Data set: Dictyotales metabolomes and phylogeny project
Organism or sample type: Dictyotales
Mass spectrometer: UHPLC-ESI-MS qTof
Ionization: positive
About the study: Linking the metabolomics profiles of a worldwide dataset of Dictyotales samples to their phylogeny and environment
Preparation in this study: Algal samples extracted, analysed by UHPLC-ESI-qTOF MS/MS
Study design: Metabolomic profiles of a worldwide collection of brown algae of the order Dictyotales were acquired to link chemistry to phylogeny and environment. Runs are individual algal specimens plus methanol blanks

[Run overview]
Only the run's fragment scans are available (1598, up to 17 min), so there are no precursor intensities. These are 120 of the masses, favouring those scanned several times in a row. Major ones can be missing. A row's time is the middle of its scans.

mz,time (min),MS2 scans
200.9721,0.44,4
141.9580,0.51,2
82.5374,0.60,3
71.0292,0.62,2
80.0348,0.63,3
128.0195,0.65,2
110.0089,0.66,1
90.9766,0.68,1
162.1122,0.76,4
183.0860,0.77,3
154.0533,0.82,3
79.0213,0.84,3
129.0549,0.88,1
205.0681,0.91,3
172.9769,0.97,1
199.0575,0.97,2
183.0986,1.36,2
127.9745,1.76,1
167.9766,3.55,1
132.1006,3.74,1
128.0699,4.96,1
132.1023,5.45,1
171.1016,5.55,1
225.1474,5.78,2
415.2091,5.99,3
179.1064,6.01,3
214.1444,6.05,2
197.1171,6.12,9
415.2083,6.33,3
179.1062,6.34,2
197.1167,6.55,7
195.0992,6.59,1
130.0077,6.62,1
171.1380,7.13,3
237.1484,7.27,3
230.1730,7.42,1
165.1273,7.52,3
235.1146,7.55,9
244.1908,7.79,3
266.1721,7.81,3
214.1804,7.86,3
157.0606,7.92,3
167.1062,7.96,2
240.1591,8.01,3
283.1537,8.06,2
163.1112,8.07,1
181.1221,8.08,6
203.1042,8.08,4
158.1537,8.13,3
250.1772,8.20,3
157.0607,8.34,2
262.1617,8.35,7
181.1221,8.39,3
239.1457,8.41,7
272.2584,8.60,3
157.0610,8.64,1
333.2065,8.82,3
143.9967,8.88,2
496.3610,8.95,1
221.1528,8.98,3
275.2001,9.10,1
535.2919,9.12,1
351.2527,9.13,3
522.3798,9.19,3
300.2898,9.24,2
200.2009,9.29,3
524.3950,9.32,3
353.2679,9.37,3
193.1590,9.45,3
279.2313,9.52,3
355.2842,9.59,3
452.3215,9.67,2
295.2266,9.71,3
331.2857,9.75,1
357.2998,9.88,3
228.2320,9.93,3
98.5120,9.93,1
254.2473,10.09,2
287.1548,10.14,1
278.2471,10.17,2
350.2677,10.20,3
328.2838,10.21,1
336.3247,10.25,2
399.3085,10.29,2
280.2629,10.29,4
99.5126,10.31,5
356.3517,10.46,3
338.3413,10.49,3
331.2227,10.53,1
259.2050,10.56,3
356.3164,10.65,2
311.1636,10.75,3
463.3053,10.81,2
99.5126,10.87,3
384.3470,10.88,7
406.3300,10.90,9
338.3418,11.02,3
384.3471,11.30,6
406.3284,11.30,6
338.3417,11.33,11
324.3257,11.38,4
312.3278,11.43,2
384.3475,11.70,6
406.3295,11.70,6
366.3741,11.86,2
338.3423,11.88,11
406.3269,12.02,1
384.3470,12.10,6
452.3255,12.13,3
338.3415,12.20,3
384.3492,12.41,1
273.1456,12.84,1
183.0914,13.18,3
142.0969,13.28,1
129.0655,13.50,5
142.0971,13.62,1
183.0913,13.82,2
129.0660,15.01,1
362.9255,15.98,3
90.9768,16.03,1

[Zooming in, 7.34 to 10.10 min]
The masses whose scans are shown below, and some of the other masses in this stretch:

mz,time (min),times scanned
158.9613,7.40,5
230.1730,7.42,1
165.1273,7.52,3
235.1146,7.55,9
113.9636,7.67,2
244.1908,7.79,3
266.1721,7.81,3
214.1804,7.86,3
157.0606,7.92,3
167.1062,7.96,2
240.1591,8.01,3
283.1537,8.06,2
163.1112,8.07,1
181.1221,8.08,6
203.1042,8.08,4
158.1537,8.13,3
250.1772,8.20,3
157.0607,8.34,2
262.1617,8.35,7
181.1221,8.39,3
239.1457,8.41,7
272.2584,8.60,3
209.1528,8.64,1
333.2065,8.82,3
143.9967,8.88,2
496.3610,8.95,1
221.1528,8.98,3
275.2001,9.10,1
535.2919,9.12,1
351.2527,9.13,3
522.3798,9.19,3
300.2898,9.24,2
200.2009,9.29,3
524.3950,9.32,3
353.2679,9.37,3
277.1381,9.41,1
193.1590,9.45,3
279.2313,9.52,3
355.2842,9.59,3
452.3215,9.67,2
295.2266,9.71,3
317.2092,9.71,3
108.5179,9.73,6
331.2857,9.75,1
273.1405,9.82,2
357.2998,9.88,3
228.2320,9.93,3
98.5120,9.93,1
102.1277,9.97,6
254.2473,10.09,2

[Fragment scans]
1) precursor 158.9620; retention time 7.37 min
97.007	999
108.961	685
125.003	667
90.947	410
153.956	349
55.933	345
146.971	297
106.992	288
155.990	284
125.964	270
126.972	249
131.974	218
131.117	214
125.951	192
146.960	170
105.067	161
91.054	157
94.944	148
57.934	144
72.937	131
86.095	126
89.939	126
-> Likely salt cluster ion.

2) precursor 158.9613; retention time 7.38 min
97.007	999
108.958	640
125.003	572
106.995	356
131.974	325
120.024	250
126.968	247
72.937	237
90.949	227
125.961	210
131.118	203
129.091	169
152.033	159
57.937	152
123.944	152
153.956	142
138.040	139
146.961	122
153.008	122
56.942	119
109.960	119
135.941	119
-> Likely salt cluster ion. This scan alone may not settle the call.

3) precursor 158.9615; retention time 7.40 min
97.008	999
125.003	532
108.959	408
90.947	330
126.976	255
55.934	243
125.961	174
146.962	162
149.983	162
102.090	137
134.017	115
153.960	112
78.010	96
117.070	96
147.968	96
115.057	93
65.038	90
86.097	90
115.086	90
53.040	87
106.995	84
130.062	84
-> Likely salt cluster ion. This scan alone may not settle the call.

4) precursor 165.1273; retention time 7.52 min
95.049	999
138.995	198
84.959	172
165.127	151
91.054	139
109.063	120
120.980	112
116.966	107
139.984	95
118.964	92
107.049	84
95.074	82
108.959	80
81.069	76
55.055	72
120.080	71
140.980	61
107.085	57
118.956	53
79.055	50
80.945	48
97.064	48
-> C11H17O+; most likely C11H16O as [M+H]+. No structure assigned.
Structure candidates for C11H16O [M+H]+, most likely first:
  4-tert-Amylphenol, CCC(C)(C)c1ccc(O)cc1: 0.21
  6-(3-methylbutyl)cyclohexa-2,4-dien-1-one, CC(C)CCC1C=CC=CC1=O: 0.07
  not listed: 0.72
Peak assignments:
  165.127: precursor
  107.085: C8H11+ loss of C3H6O
  107.049: C7H7O+ loss of C4H10
  97.064: C6H9O+ loss of C5H8
  95.049: C6H7O+ loss of C5H10
  91.054: C7H7+ loss of C4H10O
  79.055: C6H7+ loss of C5H10O

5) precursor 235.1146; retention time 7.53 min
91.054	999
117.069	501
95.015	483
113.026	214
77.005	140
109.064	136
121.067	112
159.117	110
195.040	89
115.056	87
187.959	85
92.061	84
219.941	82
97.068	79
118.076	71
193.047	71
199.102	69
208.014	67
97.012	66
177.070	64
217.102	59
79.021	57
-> By mass alone: 159.117 C12H15+, 117.069 C9H9+, 91.054 C7H7+. Often a marker: 91.054 (benzyl or tropylium); isomers are possible.

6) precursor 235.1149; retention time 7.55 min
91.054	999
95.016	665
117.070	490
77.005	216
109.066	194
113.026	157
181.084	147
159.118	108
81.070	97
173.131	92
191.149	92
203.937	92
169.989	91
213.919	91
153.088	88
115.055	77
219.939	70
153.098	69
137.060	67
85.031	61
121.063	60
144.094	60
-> Precursor loses 3 H2O to 181.084. By mass alone: 117.070 C9H9+, 91.054 C7H7+, 81.070 C6H9+. Often a marker: 91.054 (benzyl or tropylium); isomers are possible.

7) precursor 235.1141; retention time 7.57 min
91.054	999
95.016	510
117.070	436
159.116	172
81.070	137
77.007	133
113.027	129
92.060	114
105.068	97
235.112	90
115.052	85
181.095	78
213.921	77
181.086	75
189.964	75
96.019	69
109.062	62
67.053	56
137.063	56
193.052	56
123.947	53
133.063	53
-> By mass alone: 117.070 C9H9+, 91.054 C7H7+, 81.070 C6H9+. Often a marker: 91.054 (benzyl or tropylium); isomers are possible.

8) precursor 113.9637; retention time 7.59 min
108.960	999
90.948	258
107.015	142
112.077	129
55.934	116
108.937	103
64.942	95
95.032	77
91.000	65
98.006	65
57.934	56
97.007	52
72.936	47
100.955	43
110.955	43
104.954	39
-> Likely inorganic or metal-containing ion.

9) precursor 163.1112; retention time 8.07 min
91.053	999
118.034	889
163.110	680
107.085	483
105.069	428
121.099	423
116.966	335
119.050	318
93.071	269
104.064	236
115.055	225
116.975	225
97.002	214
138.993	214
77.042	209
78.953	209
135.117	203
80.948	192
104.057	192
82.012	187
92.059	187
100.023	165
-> Ion formula probably C11H15O+. Some main peaks are unassigned, so the spectrum may be mixed.

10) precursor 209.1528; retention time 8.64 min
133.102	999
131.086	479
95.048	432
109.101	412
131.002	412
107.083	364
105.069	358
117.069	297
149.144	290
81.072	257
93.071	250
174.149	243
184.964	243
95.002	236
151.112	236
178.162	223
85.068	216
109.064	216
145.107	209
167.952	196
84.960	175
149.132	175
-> Composition C13H21O2+; not identified further. Some main peaks are unassigned, so the spectrum may be mixed.

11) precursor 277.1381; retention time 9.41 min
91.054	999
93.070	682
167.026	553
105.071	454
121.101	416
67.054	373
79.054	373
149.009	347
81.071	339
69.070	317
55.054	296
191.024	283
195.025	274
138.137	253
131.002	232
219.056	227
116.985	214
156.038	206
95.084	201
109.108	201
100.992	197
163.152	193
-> By mass alone: 121.101 C9H13+, 105.071 C8H9+, 93.070 C7H9+, 91.054 C7H7+, 79.054 C6H7+, 69.070 C5H9+, 67.054 C5H7+, 55.054 C4H7+. Often a marker: 91.054 (benzyl or tropylium); isomers are possible.

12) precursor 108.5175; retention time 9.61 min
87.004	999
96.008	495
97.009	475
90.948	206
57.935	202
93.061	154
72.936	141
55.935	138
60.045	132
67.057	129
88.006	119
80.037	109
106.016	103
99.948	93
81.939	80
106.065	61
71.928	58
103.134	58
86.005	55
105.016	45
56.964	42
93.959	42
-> No annotation.

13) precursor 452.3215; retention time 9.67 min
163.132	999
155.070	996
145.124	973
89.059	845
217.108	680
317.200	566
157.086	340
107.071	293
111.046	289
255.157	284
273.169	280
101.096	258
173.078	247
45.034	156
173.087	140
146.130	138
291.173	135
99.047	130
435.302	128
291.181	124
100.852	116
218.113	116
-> Composition C22H46NO8+; not identified further.

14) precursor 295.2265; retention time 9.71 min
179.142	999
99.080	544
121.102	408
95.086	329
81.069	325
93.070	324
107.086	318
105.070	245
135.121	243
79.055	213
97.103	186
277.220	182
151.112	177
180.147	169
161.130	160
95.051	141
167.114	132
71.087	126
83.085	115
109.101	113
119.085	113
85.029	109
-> A weak lead: FA 18:3;O, C18H30O3, [M+H]+.
Peak assignments:
  151.112: C10H15O+
  121.102: C9H13+
  119.085: C9H11+
  109.101: C8H13+
  107.086: C8H11+
  105.070: C8H9+
  99.080: C6H11O+
  95.086: C7H11+
  93.070: C7H9+
  85.029: C4H5O2+
  83.085: C6H11+
  81.069: C6H9+
  79.055: C6H7+

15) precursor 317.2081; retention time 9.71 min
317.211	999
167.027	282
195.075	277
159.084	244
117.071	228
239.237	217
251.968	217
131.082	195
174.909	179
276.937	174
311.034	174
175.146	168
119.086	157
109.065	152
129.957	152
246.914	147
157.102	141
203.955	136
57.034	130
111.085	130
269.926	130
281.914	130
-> Appears at about the same time as scan 14, and the two masses fit one molecule, C18H30O3, as [M+H]+ there and [M+Na]+ here. So this ion is probably C18H30NaO3+.

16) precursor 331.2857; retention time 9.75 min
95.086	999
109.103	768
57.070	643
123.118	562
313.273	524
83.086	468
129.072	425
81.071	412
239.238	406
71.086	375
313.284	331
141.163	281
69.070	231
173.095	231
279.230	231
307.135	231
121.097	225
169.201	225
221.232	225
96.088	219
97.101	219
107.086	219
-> Composition C19H39O4+; not identified further. This scan alone may not settle the call. Some main peaks are unassigned, so the spectrum may be mixed.

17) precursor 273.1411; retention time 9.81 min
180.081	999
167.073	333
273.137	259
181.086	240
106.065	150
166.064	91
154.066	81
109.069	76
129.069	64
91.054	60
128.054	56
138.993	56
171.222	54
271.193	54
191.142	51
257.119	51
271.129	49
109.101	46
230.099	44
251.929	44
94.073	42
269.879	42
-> Tentative formulas, best first: C16H21N2S+ 0.34. By mass alone: 154.066 C11H8N+, 106.065 C7H8N+, 91.054 C7H7+.

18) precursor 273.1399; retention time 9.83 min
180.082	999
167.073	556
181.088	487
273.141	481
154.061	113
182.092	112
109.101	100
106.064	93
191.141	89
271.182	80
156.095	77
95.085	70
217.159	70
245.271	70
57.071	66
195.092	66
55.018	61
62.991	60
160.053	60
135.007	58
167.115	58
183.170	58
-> Ion formula probably C19H17N2+. This scan alone may not settle the call.
Peak assignments:
  273.141: precursor
  195.092: C13H11N2+ loss of C6H6
  180.082: C13H10N+ loss of C6H7N
  167.073: C12H9N+•
  95.085: C7H11+
  57.071: C4H9+

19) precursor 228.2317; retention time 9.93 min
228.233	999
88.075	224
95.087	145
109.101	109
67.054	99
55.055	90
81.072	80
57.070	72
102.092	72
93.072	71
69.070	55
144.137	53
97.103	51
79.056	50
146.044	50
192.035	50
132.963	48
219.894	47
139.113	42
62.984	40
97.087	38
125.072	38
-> Ion formula probably C14H30NO+.

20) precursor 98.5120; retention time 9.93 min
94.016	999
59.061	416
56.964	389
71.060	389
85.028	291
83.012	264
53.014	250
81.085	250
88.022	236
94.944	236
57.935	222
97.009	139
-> Unknown.

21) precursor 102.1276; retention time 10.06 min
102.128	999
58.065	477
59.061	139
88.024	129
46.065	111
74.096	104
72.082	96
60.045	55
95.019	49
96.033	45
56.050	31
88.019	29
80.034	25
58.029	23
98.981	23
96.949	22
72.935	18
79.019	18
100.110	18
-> [M+H]+ of C6H15N; best candidate, uncertain: Triethylamine, CCN(CC)CC. Class: Organonitrogen compounds. This scan alone may not settle the call.
Structure candidates for C6H15N [M+H]+, most likely first:
  Triethylamine, CCN(CC)CC: 0.61
  not listed: 0.39
Peak assignments:
  102.128: precursor
  74.096: C4H12N+ loss of C2H4
  72.082: C4H10N+ loss of C2H6
  58.065: C3H8N+ loss of C3H8
  46.065: C2H8N+ loss of C4H8

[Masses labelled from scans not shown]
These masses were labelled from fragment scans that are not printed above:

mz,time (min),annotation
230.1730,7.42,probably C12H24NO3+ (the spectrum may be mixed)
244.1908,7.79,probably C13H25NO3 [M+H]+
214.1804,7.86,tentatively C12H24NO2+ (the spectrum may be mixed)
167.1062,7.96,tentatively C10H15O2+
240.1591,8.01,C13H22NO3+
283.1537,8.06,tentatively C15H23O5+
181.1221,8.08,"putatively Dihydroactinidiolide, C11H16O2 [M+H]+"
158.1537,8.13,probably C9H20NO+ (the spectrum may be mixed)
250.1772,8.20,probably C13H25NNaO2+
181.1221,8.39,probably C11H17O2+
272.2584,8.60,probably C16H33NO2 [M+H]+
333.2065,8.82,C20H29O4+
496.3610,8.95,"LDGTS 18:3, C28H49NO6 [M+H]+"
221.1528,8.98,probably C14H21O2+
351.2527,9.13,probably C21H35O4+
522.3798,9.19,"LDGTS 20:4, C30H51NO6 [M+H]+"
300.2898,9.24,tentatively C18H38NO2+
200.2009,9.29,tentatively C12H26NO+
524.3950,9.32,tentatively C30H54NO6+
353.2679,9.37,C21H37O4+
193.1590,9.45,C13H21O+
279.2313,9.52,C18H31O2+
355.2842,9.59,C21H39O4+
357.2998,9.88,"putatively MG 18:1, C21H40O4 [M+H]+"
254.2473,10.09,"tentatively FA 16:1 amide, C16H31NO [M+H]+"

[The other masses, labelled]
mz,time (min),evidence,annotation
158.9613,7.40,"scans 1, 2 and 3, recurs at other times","probably a salt cluster ion (perhaps background, or a peak's tail)"
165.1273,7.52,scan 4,probably C11H16O [M+H]+
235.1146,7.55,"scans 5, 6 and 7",unlabelled
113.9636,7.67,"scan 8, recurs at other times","probably an inorganic or metal-containing ion (perhaps background, or a peak's tail)"
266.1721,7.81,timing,probably [M+Na]+ of the molecule that gives 244.1908 (C13H25NO3)
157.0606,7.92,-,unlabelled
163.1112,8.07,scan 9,tentatively C11H15O+ (the spectrum may be mixed)
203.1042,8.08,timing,probably [M+Na]+ of the molecule that gives 181.1221 (putatively Dihydroactinidiolide)
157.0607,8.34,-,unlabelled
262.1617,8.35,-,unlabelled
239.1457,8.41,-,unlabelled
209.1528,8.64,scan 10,probably C13H21O2+ (the spectrum may be mixed)
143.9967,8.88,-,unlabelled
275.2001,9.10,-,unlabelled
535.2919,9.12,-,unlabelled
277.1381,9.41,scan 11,unlabelled
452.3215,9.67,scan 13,probably C22H46NO8+
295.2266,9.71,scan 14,"tentatively FA 18:3;O, C18H30O3 [M+H]+"
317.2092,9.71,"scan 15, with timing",probably [M+Na]+ of the molecule that gives 295.2266 (tentatively FA 18:3;O)
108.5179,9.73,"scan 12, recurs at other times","unlabelled (perhaps background, or a peak's tail)"
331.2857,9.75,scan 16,probably C19H39O4+ (the spectrum may be mixed)
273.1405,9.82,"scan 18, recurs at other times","tentatively C19H17N2+ (perhaps background, or a peak's tail)"
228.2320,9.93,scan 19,tentatively C14H30NO+
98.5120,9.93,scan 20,unlabelled
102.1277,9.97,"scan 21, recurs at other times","tentatively Triethylamine, C6H15N [M+H]+, usually a lab contaminant (perhaps background, or a peak's tail)"

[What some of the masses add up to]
- At 7.79 min, 2 masses probably come from one molecule, C13H25NO3: 244.1908 [M+H]+ and 266.1721 [M+Na]+.
- At 8.08 min, 2 masses probably come from one molecule, putatively Dihydroactinidiolide (C11H16O2): 181.1221 [M+H]+ and 203.1042 [M+Na]+.
- At 9.71 min, 2 masses probably come from one molecule, tentatively FA 18:3;O (C18H30O3): 295.2266 [M+H]+ and 317.2092 [M+Na]+.